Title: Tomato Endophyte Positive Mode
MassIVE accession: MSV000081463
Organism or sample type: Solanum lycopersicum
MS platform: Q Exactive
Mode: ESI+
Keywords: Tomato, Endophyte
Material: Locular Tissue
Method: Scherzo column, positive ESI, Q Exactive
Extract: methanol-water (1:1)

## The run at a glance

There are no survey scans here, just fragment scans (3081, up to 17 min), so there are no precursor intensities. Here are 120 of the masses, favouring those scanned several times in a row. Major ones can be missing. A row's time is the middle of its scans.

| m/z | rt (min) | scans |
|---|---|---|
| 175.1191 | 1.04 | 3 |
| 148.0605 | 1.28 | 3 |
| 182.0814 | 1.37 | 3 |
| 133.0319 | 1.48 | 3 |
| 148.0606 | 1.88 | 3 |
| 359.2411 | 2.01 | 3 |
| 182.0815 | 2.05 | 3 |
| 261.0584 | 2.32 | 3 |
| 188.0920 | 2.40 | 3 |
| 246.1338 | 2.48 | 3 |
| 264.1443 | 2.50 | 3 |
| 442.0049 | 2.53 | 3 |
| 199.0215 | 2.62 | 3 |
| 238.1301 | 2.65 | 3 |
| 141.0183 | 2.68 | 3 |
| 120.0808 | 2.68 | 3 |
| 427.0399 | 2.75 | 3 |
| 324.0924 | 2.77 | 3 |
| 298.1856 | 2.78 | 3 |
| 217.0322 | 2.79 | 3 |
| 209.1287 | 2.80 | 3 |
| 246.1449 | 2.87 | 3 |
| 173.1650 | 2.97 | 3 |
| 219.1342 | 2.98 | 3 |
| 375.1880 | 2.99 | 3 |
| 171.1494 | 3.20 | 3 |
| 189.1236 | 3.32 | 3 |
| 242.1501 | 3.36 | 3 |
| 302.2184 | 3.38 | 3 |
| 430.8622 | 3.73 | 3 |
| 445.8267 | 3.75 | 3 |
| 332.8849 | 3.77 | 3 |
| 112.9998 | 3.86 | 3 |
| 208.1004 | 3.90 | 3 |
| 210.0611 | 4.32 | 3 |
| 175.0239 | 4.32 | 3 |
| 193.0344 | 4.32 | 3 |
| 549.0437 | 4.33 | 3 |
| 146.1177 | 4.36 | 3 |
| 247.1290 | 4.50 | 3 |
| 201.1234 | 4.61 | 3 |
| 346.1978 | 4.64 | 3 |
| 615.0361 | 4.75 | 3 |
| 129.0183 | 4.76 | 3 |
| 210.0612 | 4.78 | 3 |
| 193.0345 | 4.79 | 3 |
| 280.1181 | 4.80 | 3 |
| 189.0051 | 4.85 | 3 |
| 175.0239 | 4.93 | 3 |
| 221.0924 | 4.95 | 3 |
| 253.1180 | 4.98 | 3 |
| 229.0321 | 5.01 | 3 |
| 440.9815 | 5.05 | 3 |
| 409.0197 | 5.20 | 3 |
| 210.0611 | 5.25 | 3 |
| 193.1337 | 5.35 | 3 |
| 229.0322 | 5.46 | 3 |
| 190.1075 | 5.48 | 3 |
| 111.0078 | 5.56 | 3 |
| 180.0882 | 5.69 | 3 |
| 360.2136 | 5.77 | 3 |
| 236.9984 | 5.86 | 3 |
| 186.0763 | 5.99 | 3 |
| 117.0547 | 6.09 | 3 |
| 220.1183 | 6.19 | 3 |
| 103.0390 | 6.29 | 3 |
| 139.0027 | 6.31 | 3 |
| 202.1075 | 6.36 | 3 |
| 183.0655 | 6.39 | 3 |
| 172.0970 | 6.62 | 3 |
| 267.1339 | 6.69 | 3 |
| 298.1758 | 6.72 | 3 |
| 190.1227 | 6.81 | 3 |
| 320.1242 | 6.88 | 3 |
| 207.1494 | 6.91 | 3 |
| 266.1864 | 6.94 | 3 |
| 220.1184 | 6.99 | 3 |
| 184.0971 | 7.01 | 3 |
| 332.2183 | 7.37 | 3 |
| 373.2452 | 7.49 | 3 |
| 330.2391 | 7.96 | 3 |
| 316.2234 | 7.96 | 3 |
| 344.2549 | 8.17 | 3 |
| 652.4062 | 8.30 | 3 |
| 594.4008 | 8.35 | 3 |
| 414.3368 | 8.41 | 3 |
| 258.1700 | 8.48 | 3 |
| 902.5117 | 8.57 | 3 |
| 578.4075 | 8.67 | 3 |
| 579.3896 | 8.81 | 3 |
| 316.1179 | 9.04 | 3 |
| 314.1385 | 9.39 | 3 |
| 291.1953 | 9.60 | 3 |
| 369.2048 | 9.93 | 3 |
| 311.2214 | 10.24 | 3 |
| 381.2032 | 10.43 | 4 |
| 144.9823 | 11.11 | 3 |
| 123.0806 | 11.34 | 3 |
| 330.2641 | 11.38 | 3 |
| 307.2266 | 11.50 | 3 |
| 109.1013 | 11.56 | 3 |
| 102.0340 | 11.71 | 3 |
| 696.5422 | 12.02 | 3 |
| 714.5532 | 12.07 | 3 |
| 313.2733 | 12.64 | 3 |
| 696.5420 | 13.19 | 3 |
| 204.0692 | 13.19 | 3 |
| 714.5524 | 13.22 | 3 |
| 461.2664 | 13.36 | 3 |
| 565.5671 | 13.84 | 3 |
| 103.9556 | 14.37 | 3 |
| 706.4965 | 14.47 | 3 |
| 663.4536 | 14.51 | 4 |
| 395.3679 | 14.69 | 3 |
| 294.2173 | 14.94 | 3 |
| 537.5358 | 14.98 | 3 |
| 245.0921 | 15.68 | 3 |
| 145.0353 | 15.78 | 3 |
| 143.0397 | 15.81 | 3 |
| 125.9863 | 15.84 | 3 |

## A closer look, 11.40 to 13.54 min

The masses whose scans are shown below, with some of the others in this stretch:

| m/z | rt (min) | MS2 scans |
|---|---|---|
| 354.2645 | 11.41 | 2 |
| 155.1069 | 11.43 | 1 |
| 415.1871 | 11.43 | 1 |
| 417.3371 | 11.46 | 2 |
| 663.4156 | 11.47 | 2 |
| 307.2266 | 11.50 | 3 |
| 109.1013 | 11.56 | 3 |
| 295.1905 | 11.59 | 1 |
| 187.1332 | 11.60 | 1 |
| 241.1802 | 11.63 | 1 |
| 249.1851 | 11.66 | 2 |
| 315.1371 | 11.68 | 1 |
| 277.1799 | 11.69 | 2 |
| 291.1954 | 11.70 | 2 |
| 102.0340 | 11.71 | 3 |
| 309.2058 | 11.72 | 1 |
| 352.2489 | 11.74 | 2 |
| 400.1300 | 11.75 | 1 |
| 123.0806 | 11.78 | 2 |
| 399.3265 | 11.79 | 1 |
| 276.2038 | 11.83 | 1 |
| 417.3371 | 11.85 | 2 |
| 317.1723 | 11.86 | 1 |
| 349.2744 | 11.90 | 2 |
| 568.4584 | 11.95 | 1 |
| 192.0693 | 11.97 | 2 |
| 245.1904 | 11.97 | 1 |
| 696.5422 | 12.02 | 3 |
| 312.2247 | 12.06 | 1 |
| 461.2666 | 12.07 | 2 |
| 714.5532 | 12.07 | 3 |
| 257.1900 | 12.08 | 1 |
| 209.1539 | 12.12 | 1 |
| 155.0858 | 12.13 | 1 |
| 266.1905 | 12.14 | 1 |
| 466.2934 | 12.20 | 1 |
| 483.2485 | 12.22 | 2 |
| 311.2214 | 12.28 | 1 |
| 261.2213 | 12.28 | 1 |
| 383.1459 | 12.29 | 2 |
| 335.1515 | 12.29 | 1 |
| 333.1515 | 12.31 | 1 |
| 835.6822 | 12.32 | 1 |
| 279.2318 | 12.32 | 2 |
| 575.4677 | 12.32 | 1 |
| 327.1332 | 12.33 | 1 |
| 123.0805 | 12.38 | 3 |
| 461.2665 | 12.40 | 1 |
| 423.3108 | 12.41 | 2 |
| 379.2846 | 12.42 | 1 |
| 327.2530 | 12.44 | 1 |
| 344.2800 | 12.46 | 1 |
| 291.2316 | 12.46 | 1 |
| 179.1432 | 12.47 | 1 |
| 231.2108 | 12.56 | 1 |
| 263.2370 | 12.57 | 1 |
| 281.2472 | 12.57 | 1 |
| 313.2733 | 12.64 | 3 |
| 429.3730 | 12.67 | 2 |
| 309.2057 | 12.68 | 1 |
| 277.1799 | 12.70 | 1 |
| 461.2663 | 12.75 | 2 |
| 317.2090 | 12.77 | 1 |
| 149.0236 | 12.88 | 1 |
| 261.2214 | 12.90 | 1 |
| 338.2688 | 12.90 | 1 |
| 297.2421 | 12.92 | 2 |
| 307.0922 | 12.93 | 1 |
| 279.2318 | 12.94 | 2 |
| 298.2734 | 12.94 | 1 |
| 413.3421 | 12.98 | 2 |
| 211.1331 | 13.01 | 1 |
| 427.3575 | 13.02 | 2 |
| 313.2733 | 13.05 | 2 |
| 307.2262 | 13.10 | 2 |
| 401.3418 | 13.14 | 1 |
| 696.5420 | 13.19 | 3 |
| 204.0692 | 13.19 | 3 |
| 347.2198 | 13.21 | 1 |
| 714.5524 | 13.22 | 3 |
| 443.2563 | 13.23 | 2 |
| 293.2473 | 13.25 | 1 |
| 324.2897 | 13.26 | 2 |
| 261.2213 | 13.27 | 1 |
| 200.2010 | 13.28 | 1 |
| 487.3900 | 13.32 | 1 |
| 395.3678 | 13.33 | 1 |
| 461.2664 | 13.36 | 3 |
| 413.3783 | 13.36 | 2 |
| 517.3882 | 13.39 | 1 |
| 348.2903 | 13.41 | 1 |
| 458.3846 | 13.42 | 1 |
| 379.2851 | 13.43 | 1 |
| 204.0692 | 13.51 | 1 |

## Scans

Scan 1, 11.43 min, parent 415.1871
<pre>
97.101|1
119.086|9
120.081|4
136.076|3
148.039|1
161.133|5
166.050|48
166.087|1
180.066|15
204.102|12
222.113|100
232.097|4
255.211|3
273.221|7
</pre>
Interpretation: Formula candidates: C22H27N2O6+, score 0.86. The first would be C22H26N2O6 as [M+H]+. Assuming C22H27N2O6+: peaks explained: 232.097 C13H14NO3+, 222.113 C12H16NO3+, 204.102 C12H14NO2+, 180.066 C9H10NO3+, 166.050 C8H8NO3+, 161.133 C12H17+, 119.086 C9H11+. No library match.

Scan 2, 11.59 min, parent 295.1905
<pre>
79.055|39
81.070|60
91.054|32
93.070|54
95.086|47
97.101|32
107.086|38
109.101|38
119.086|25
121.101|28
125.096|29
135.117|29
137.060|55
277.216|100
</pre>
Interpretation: Ion formula C17H27O4+; adduct and structure open.
Peak formulas, by exact mass:
  79.055 C6H7+
  81.070 C6H9+
  91.054 C7H7+
  93.070 C7H9+
  95.086 C7H11+
  97.101 C7H13+
  107.086 C8H11+
  109.101 C8H13+
  119.086 C9H11+
  121.101 C9H13+
  125.096 C8H13O+
  135.117 C10H15+
  137.060 C8H9O2+

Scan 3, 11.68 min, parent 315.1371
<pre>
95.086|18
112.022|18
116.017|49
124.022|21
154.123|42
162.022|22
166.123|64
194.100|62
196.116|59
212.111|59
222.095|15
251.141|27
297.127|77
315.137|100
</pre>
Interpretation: Mass differences fit H2O to 297.127. Formula candidates: C14H23N2O4S+, score 0.83. The first would be C14H22N2O4S as [M+H]+. Assuming C14H23N2O4S+: assigned ions: 297.127 C14H21N2O3S+, 222.095 C12H16NOS+, 212.111 C11H18NOS+, 196.116 C11H18NS+, 194.100 C11H16NS+, 166.123 C10H16NO+, 162.022 C5H8NO3S+, 154.123 C9H16NO+, 124.022 C6H6NS+, 116.017 C4H6NOS+, 112.022 C5H6NS+, 95.086 C7H11+. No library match.

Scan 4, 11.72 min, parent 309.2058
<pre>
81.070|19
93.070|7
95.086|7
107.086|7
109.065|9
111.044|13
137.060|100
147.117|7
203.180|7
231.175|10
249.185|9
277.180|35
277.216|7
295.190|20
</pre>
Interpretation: C18H29O4+; most likely C18H28O4 as [M+H]+. No structure assigned.
Peak formulas, by exact mass:
  81.070 C6H9+
  93.070 C7H9+
  95.086 C7H11+
  107.086 C8H11+
  109.065 C7H9O+
  111.044 C6H7O2+
  137.060 C8H9O2+
  147.117 C11H15+
  203.180 C15H23+
  231.175 C16H23O+ loss of C2H6O3
  249.185 C16H25O2+ loss of C2H4O2
  277.180 C17H25O3+ loss of CH4O
  295.190 C17H27O4+ loss of CH2

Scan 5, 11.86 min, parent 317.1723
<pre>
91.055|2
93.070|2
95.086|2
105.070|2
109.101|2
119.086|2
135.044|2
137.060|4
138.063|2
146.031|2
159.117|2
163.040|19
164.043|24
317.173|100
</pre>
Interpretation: Tentative composition C17H26NaO4+.

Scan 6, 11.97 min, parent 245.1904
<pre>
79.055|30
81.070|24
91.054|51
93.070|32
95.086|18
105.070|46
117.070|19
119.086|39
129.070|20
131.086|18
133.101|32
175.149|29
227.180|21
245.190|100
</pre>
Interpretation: Mass differences fit H2O to 227.180. Fragments with one fitting formula: 133.101 C10H13+, 131.086 C10H11+, 129.070 C10H9+, 119.086 C9H11+, 117.070 C9H9+, 105.070 C8H9+, 95.086 C7H11+, 93.070 C7H9+, 91.054 C7H7+, 81.070 C6H9+, 79.055 C6H7+. Possible markers: 91.054 (benzyl or tropylium). No formula scored well. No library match.

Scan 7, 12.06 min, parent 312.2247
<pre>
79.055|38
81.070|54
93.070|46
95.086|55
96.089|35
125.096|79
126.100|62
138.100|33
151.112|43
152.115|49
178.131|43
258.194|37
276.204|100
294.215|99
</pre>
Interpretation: Ion formula C18H31O4+; adduct and structure open. What was isolated is the M+1 isotope of that ion.

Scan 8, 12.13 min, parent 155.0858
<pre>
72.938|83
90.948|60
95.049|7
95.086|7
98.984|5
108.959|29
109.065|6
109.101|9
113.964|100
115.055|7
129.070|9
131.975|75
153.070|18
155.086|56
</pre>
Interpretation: Ion formula C12H11+; adduct and structure open. May be an in-source fragment. Much of the strong signal is not assigned to this ion.

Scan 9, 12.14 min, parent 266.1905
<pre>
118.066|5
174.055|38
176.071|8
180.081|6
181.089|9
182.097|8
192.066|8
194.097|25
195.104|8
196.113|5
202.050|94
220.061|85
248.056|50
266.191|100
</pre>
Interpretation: Ion formula C19H24N+; adduct and structure open. This scan alone may not settle the call. Much of the strong signal is not assigned to this ion.

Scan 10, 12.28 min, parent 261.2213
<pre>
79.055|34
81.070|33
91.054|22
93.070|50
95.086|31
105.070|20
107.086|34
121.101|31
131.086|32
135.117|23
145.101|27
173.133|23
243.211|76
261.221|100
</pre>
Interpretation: A weak lead: FA 18:3, C18H30O2, [M+H-H2O]+.
Peak formulas, by exact mass:
  79.055 C6H7+
  81.070 C6H9+
  91.054 C7H7+
  93.070 C7H9+
  95.086 C7H11+
  105.070 C8H9+
  107.086 C8H11+
  121.101 C9H13+
  131.086 C10H11+
  135.117 C10H15+
  145.101 C11H13+
  173.133 C13H17+ loss of C5H12O
  243.211 C18H27+ loss of H2O
  261.221 precursor

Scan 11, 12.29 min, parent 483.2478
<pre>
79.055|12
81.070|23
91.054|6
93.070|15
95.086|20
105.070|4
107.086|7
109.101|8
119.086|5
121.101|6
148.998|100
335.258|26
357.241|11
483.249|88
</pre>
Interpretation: Tentative composition C23H41NaO7P+.
Candidates for C23H41O7P [M+Na]+, with the chance of each:
  CCC=CCC=CCC=CCCCCCCCC(=O)OCC(O)COP(=O)(O)OCC (47%)
  not listed (53%)
Peak formulas, by exact mass:
  79.055 C6H7+
  81.070 C6H9+
  91.054 C7H7+
  93.070 C7H9+
  95.086 C7H11+
  105.070 C8H9+
  107.086 C8H11+
  109.101 C8H13+
  119.086 C9H11+
  121.101 C9H13+
  148.998 C2H7NaO4P+
  335.258 C21H35O3+
  483.249 precursor

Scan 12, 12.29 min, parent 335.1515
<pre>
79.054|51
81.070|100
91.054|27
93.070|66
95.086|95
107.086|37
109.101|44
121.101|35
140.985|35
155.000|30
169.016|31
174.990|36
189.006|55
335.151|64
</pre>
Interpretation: Fragments with one fitting formula: 121.101 C9H13+, 109.101 C8H13+, 107.086 C8H11+, 95.086 C7H11+, 93.070 C7H9+, 91.054 C7H7+, 81.070 C6H9+, 79.054 C6H7+. Possible markers: 91.054 (benzyl or tropylium). No formula scored well. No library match.

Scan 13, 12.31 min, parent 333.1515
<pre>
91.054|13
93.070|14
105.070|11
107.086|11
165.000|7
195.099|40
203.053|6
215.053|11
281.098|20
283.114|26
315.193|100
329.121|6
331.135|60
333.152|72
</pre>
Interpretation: Fragments with one fitting formula: 107.086 C8H11+, 105.070 C8H9+, 93.070 C7H9+, 91.054 C7H7+. No formula scored well. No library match.

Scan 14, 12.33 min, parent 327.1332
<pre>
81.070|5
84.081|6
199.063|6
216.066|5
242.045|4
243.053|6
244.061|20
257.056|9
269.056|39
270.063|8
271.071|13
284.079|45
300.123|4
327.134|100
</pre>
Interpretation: Tentative composition C18H19N2O4+.
Peak formulas, by exact mass:
  81.070 C6H9+
  84.081 C5H10N+
  199.063 C12H9NO2+•
  216.066 C12H10NO3+
  242.045 C13H8NO4+ loss of C5H11N
  243.053 C13H9NO4+•
  244.061 C13H10NO4+ loss of C5H9N
  257.056 C13H9N2O4+ loss of C5H10
  269.056 C14H9N2O4+ loss of C4H10
  270.063 C14H10N2O4+•
  271.071 C14H11N2O4+ loss of C4H8
  284.079 C15H12N2O4+•
  300.123 C17H18NO4+ loss of HCN
  327.134 precursor

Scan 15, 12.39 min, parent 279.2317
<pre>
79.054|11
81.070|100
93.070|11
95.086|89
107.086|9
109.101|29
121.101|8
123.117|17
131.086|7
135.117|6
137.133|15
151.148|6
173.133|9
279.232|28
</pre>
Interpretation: Elutes with scan 10, and the two masses fit one molecule, C18H30O2, as [M+H-H2O]+ there and [M+H]+ here. FA 18:3, C18H30O2, [M+H]+ (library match).
Peak formulas, by exact mass:
  79.054 C6H7+
  81.070 C6H9+
  93.070 C7H9+
  95.086 C7H11+
  107.086 C8H11+
  109.101 C8H13+
  121.101 C9H13+
  123.117 C9H15+
  131.086 C10H11+
  135.117 C10H15+
  137.133 C10H17+
  151.148 C11H19+
  279.232 precursor

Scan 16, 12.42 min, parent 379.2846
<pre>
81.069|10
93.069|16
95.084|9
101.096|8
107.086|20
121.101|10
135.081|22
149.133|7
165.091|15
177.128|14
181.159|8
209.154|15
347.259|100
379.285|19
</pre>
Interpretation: C23H39O4+; most likely C23H38O4 as [M+H]+. No structure assigned.
Peak formulas, by exact mass:
  81.069 C6H9+
  101.096 C6H13O+
  107.086 C8H11+
  121.101 C9H13+
  135.081 C9H11O+
  149.133 C11H17+
  165.091 C10H13O2+
  177.128 C12H17O+
  181.159 C12H21O+
  209.154 C13H21O2+
  347.259 C22H35O3+ loss of CH4O
  379.285 precursor

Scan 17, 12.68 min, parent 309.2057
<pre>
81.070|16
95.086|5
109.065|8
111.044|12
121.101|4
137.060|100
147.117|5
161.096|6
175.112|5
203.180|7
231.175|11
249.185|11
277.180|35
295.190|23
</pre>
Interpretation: C18H29O4+; most likely C18H28O4 as [M+H]+. No structure assigned.
Peak formulas, by exact mass:
  81.070 C6H9+
  95.086 C7H11+
  109.065 C7H9O+
  111.044 C6H7O2+
  121.101 C9H13+
  137.060 C8H9O2+
  147.117 C11H15+
  161.096 C11H13O+
  175.112 C12H15O+
  203.180 C15H23+
  231.175 C16H23O+ loss of C2H6O3
  249.185 C16H25O2+ loss of C2H4O2
  277.180 C17H25O3+ loss of CH4O
  295.190 C17H27O4+ loss of CH2

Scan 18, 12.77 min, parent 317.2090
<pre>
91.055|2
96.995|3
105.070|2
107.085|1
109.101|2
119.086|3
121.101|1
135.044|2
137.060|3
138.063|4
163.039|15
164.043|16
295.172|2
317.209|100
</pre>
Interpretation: Fragments with one fitting formula: 137.060 C8H9O2+, 121.101 C9H13+, 119.086 C9H11+, 109.101 C8H13+, 107.085 C8H11+, 105.070 C8H9+, 91.055 C7H7+. No formula scored well. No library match.

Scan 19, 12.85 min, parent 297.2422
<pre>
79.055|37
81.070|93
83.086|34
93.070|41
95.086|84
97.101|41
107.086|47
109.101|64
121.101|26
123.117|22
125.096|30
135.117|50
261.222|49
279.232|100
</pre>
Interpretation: Ion formula C18H33O3+; adduct and structure open.
Peak formulas, by exact mass:
  79.055 C6H7+
  81.070 C6H9+
  83.086 C6H11+
  93.070 C7H9+
  95.086 C7H11+
  97.101 C7H13+
  107.086 C8H11+
  109.101 C8H13+
  121.101 C9H13+
  123.117 C9H15+
  125.096 C8H13O+
  135.117 C10H15+
  261.222 C18H29O+ loss of 2 H2O
  279.232 C18H31O2+ loss of H2O

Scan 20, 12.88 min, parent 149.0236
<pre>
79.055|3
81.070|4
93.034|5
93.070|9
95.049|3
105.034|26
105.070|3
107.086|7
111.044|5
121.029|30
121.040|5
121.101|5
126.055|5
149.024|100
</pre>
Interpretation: Ion formula C8H5O3+; adduct and structure open.
Peak formulas, by exact mass:
  93.034 C6H5O+ loss of C2O2
  105.034 C7H5O+ loss of CO2
  121.029 C7H5O2+ loss of CO
  149.024 precursor

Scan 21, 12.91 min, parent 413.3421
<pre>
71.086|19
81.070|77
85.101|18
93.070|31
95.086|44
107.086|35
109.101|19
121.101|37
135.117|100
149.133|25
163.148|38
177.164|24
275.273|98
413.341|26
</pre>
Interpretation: Ion formula C28H45O2+; adduct and structure open.
Peak formulas, by exact mass:
  71.086 C5H11+
  81.070 C6H9+
  85.101 C6H13+
  93.070 C7H9+
  95.086 C7H11+
  107.086 C8H11+
  109.101 C8H13+
  121.101 C9H13+
  135.117 C10H15+
  149.133 C11H17+
  163.148 C12H19+
  177.164 C13H21+
  275.273 C20H35+
  413.341 precursor

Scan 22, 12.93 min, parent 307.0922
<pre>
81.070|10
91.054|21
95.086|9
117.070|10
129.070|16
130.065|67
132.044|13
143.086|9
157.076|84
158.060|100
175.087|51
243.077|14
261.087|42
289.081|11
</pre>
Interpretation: C14H15N2O6+; most likely C14H14N2O6 as [M+H]+. No structure assigned.
Peak formulas, by exact mass:
  81.070 C6H9+
  91.054 C7H7+
  95.086 C7H11+
  117.070 C9H9+
  129.070 C10H9+
  130.065 C9H8N+
  132.044 C8H6NO+
  143.086 C11H11+
  157.076 C10H9N2+
  158.060 C10H8NO+
  175.087 C10H11N2O+
  243.077 C13H11N2O3+ loss of CH2O2 + H2O
  261.087 C13H13N2O4+ loss of CH2O2
  289.081 C14H13N2O5+ loss of H2O

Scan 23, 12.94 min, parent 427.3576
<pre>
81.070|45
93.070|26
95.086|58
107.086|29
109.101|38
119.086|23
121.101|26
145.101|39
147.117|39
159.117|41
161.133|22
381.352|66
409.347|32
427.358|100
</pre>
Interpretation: Ion formula C29H47O2+; adduct and structure open.
Peak formulas, by exact mass:
  81.070 C6H9+
  93.070 C7H9+
  95.086 C7H11+
  107.086 C8H11+
  109.101 C8H13+
  119.086 C9H11+
  121.101 C9H13+
  145.101 C11H13+
  147.117 C11H15+
  159.117 C12H15+
  161.133 C12H17+
  381.352 C28H45+ loss of CH2O2
  409.347 C29H45O+ loss of H2O
  427.358 precursor

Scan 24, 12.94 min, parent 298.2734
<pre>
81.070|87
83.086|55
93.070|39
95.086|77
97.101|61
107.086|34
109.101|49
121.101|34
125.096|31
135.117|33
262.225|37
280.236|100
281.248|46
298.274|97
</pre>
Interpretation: Ion formula C18H36NO2+; adduct and structure open.
Peak formulas, by exact mass:
  81.070 C6H9+
  83.086 C6H11+
  93.070 C7H9+
  95.086 C7H11+
  97.101 C7H13+
  107.086 C8H11+
  109.101 C8H13+
  121.101 C9H13+
  125.096 C8H13O+
  135.117 C10H15+
  281.248 C18H33O2+ loss of NH3
  298.274 precursor

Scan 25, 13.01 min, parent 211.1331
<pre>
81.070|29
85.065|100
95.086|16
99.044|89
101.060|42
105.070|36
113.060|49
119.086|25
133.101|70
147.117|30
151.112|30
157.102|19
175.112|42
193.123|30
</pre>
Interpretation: Ion formula C12H19O3+; adduct and structure open.
Peak formulas, by exact mass:
  81.070 C6H9+
  85.065 C5H9O+
  95.086 C7H11+
  99.044 C5H7O2+
  101.060 C5H9O2+
  105.070 C8H9+
  113.060 C6H9O2+ loss of C6H10O
  119.086 C9H11+ loss of C3H8O3
  133.101 C10H13+ loss of C2H6O3
  147.117 C11H15+ loss of CH2O2 + H2O
  151.112 C10H15O+ loss of C2H4O2
  157.102 C12H13+ loss of 3 H2O
  175.112 C12H15O+ loss of 2 H2O
  193.123 C12H17O2+ loss of H2O

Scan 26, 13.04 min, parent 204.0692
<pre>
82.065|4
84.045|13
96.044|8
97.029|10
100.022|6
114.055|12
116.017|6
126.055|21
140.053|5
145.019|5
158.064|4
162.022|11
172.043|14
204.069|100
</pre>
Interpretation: Ion formula C8H14NO3S+; adduct and structure open.
Peak formulas, by exact mass:
  82.065 C5H8N+
  84.045 C4H6NO+
  96.044 C5H6NO+
  97.029 C5H5O2+
  100.022 C4H6NS+
  114.055 C5H8NO2+ loss of C3H6OS
  116.017 C4H6NOS+ loss of C4H8O2
  126.055 C6H8NO2+ loss of C2H6OS
  140.053 C7H10NS+ loss of CH2O2 + H2O
  158.064 C7H12NOS+ loss of CH2O2
  162.022 C5H8NO3S+ loss of C3H6
  172.043 C7H10NO2S+ loss of CH4O
  204.069 precursor

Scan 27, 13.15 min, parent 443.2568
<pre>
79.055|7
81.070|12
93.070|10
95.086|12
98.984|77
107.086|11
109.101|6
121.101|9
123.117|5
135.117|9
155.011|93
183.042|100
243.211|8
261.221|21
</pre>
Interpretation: Ion formula C23H40O6P+; adduct and structure open. Another ion of the same compound would help confirm this.
Peak formulas, by exact mass:
  79.055 C6H7+
  81.070 C6H9+
  93.070 C7H9+
  95.086 C7H11+
  98.984 H4O4P+
  107.086 C8H11+
  109.101 C8H13+
  121.101 C9H13+
  123.117 C9H15+
  135.117 C10H15+
  155.011 C3H8O5P+
  183.042 C5H12O5P+
  243.211 C18H27+
  261.221 C18H29O+

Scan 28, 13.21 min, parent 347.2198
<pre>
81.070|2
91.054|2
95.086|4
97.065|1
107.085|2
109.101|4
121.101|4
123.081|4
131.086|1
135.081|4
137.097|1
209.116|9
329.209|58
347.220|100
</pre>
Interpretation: Tentative composition C19H32NaO4+.
Peak formulas, by exact mass:
  95.086 C7H11+
  109.101 C8H13+
  121.101 C9H13+
  123.081 C8H11O+
  135.081 C9H11O+
  209.116 C10H18NaO3+
  329.209 C19H30NaO3+ loss of H2O
  347.220 precursor

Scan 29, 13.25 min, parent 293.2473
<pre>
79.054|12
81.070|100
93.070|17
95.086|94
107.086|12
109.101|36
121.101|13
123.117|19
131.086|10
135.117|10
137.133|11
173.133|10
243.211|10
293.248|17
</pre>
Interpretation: C19H33O2+; most likely C19H32O2 as [M+H]+. No structure assigned. Likely class: Fatty Acyls.
Peak formulas, by exact mass:
  79.054 C6H7+
  81.070 C6H9+
  93.070 C7H9+
  95.086 C7H11+
  107.086 C8H11+
  109.101 C8H13+
  121.101 C9H13+
  123.117 C9H15+
  131.086 C10H11+
  135.117 C10H15+
  137.133 C10H17+
  243.211 C18H27+
  293.248 precursor

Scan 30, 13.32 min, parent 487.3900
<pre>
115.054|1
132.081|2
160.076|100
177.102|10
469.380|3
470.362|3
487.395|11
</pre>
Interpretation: Ion formula C30H51N2O3+; adduct and structure open. Likely class: Indoles and derivatives.
Peak formulas, by exact mass:
  160.076 C10H10NO+
  177.102 C10H13N2O+
  487.395 precursor

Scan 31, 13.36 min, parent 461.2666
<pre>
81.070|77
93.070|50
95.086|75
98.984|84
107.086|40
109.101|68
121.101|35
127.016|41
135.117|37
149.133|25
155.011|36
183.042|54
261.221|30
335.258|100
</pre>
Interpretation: C23H42O7P+; most likely C23H41O7P as [M+H]+. No structure assigned. Likely class: Glycerophospholipids.
Candidates for C23H41O7P [M+H]+, with the chance of each:
  CCC=CCC=CCC=CCCCCCCCC(=O)OCC(O)COP(=O)(O)OCC (43%)
  CCC=CCC=CCC=CCCCCCCCC(=O)OC(CO)COP(=O)(O)OCC (in silico) (4%)
  not listed (53%)
Peak formulas, by exact mass:
  81.070 C6H9+
  93.070 C7H9+
  95.086 C7H11+
  98.984 H4O4P+
  107.086 C8H11+
  109.101 C8H13+
  121.101 C9H13+
  127.016 C2H8O4P+
  135.117 C10H15+
  149.133 C11H17+
  155.011 C3H8O5P+
  183.042 C5H12O5P+
  261.221 C18H29O+
  335.258 C21H35O3+

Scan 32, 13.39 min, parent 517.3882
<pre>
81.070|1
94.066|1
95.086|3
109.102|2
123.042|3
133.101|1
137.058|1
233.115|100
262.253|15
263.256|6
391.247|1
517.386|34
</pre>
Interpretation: Tentative composition C30H54NaO5+.
Peak formulas, by exact mass:
  233.115 C12H18NaO3+
  517.386 precursor

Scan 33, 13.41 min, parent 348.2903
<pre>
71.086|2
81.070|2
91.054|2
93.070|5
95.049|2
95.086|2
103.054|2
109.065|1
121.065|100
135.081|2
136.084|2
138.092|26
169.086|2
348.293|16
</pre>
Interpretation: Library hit: CCCCCCCCCCCCCC(=O)NCCc1ccc(O)cc1; C22H37NO2; [M+H]+. Branching and double-bond position are not determined by this spectrum.
Peak formulas, by exact mass:
  71.086 C5H11+
  81.070 C6H9+
  91.054 C7H7+
  93.070 C7H9+
  95.049 C6H7O+
  95.086 C7H11+
  103.054 C8H7+
  121.065 C8H9O+
  138.092 C8H12NO+
  348.293 precursor

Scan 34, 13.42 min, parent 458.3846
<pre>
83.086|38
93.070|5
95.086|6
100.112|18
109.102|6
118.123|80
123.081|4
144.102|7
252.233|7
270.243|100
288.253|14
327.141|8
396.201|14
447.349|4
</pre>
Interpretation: C26H52NO5+; most likely C26H51NO5 as [M+H]+. No structure assigned. Likely class: Fatty Acyls.
Peak formulas, by exact mass:
  83.086 C6H11+
  93.070 C7H9+
  95.086 C7H11+
  100.112 C6H14N+
  109.102 C8H13+
  118.123 C6H16NO+
  123.081 C8H11O+
  144.102 C7H14NO2+
  252.233 C16H30NO+
  270.243 C16H32NO2+
  288.253 C16H34NO3+

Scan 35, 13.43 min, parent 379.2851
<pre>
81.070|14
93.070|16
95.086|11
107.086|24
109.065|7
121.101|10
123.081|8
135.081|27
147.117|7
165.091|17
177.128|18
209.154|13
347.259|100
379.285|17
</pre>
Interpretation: Ion formula C23H39O4+; adduct and structure open.
Peak formulas, by exact mass:
  81.070 C6H9+
  93.070 C7H9+
  95.086 C7H11+
  107.086 C8H11+
  109.065 C7H9O+
  121.101 C9H13+
  123.081 C8H11O+
  135.081 C9H11O+
  147.117 C11H15+
  165.091 C10H13O2+
  177.128 C12H17O+
  209.154 C13H21O2+
  347.259 C22H35O3+ loss of CH4O
  379.285 precursor

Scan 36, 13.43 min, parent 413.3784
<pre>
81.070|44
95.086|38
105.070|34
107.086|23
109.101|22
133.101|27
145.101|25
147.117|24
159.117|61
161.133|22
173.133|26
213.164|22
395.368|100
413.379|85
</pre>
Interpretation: Ion formula C29H49O+; adduct and structure open. Likely class: Steroids and steroid derivatives.
Peak formulas, by exact mass:
  81.070 C6H9+
  95.086 C7H11+
  105.070 C8H9+
  107.086 C8H11+
  109.101 C8H13+
  133.101 C10H13+
  145.101 C11H13+
  147.117 C11H15+
  159.117 C12H15+
  161.133 C12H17+
  173.133 C13H17+
  213.164 C16H21+
  395.368 C29H47+ loss of H2O
  413.379 precursor

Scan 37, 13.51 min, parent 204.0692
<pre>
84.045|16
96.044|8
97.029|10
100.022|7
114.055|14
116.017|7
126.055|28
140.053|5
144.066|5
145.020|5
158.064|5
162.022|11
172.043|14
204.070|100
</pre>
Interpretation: Ion formula C8H14NO3S+; adduct and structure open.
Peak formulas, by exact mass:
  84.045 C4H6NO+
  96.044 C5H6NO+
  97.029 C5H5O2+
  100.022 C4H6NS+
  114.055 C5H8NO2+ loss of C3H6OS
  116.017 C4H6NOS+ loss of C4H8O2
  126.055 C6H8NO2+ loss of C2H6OS
  140.053 C7H10NS+ loss of CH2O2 + H2O
  144.066 C6H10NO3+ loss of C2H4S
  158.064 C7H12NOS+ loss of CH2O2
  162.022 C5H8NO3S+ loss of C3H6
  172.043 C7H10NO2S+ loss of CH4O
  204.070 precursor

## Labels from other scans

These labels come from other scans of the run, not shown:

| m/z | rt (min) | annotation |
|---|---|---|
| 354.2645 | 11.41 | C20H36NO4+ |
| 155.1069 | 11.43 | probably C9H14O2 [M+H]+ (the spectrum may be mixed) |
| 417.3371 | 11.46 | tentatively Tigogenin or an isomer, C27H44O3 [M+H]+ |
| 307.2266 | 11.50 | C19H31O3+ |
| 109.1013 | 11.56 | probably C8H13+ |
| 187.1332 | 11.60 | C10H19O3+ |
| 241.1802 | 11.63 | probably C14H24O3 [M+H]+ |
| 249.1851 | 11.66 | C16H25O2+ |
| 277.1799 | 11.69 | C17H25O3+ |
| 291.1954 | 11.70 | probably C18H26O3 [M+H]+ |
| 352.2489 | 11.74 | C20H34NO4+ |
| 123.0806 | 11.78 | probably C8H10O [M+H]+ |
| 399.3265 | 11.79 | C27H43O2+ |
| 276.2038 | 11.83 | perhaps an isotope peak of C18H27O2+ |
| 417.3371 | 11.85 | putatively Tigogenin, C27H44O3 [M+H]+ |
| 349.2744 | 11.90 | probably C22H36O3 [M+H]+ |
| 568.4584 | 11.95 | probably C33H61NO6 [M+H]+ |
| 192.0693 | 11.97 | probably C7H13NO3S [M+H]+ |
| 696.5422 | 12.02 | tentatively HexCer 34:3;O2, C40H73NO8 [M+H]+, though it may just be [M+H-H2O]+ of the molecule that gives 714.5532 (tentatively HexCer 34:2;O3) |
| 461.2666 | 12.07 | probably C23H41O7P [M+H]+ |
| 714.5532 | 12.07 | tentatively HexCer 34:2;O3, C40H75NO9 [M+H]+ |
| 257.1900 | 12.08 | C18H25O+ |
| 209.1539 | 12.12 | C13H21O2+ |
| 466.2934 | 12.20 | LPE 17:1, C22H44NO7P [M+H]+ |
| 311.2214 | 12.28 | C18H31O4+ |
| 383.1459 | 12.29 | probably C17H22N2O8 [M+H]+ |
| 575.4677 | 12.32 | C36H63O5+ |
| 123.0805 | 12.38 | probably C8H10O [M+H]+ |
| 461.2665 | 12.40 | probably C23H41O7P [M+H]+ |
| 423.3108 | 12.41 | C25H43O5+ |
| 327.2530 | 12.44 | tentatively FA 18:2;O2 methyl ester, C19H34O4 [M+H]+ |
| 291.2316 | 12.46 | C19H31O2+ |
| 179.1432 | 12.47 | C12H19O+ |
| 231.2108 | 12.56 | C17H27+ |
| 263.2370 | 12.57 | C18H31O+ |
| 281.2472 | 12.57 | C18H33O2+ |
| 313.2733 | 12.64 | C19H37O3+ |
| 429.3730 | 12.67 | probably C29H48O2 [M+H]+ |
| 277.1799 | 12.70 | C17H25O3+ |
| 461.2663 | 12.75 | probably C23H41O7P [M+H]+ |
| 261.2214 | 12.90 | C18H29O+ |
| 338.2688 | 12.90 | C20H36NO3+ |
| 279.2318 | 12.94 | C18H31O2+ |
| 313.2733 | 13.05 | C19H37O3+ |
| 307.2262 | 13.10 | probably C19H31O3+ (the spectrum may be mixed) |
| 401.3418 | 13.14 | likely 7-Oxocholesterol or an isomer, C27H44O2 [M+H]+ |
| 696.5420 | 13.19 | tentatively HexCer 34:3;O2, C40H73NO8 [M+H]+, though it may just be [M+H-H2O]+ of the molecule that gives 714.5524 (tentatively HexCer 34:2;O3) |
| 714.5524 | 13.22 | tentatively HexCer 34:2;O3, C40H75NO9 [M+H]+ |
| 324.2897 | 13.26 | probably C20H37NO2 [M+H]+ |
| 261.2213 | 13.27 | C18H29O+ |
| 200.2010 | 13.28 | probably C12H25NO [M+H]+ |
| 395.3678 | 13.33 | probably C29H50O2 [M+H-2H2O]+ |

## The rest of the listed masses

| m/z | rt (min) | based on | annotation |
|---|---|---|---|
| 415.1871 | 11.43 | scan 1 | no label |
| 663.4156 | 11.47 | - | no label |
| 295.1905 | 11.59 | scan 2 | C17H27O4+ |
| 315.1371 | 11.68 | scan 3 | no label |
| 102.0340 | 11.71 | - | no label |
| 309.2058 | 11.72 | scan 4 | probably C18H28O4 [M+H]+ |
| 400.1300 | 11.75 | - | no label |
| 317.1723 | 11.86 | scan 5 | tentatively C17H26NaO4+ |
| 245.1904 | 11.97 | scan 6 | no label |
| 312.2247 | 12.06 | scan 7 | perhaps an isotope peak of C18H31O4+ |
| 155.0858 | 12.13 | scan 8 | probably C12H11+ (the spectrum may be mixed) |
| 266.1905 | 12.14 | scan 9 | probably C19H24N+ (the spectrum may be mixed) |
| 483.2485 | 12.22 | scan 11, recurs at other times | tentatively C23H41NaO7P+ (perhaps background, or a peak's tail) |
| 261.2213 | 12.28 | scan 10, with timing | probably [M+H-H2O]+ of the molecule that gives 279.2318 (putatively FA 18:3) |
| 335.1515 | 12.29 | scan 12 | no label |
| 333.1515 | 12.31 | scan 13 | no label |
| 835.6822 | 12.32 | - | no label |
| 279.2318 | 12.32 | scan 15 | putatively FA 18:3, C18H30O2 [M+H]+ |
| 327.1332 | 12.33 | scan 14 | tentatively C18H19N2O4+ |
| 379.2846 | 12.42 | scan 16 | probably C23H38O4 [M+H]+ |
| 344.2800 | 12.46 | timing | probably [M+NH4]+ of the molecule that gives 327.2530 (tentatively FA 18:2;O2 methyl ester) |
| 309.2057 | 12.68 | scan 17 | probably C18H28O4 [M+H]+ |
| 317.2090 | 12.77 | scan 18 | no label |
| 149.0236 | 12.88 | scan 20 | C8H5O3+ |
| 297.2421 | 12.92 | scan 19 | C18H33O3+ |
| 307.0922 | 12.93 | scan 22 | probably C14H14N2O6 [M+H]+ |
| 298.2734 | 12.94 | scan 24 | C18H36NO2+ |
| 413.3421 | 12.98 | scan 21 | C28H45O2+ |
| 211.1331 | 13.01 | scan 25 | C12H19O3+ |
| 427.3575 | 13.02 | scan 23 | C29H47O2+ |
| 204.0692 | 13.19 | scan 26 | C8H14NO3S+ |
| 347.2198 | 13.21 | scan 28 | tentatively C19H32NaO4+ |
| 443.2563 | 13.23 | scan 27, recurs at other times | probably C23H40O6P+ (perhaps background, or a peak's tail) |
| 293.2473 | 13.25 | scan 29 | probably C19H32O2 [M+H]+ |
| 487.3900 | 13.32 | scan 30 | C30H51N2O3+ |
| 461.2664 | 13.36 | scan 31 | probably C23H41O7P [M+H]+ |
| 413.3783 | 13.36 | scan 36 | C29H49O+ |
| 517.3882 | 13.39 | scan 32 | tentatively C30H54NaO5+ |
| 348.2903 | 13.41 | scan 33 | putatively CCCCCCCCCCCCCC(=O)NCCc1ccc(O)cc1 or an isomer, C22H37NO2 [M+H]+ |
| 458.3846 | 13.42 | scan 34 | probably C26H51NO5 [M+H]+ |
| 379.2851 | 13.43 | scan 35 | C23H39O4+ |
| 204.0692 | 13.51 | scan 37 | C8H14NO3S+ |

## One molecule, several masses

- At 12.32 min, 2 masses probably come from one molecule, putatively FA 18:3 (C18H30O2): 279.2318 [M+H]+ and 261.2213 [M+H-H2O]+.
- At 12.44 min, 2 masses probably come from one molecule, tentatively FA 18:2;O2 methyl ester (C19H34O4): 327.2530 [M+H]+ and 344.2800 [M+NH4]+.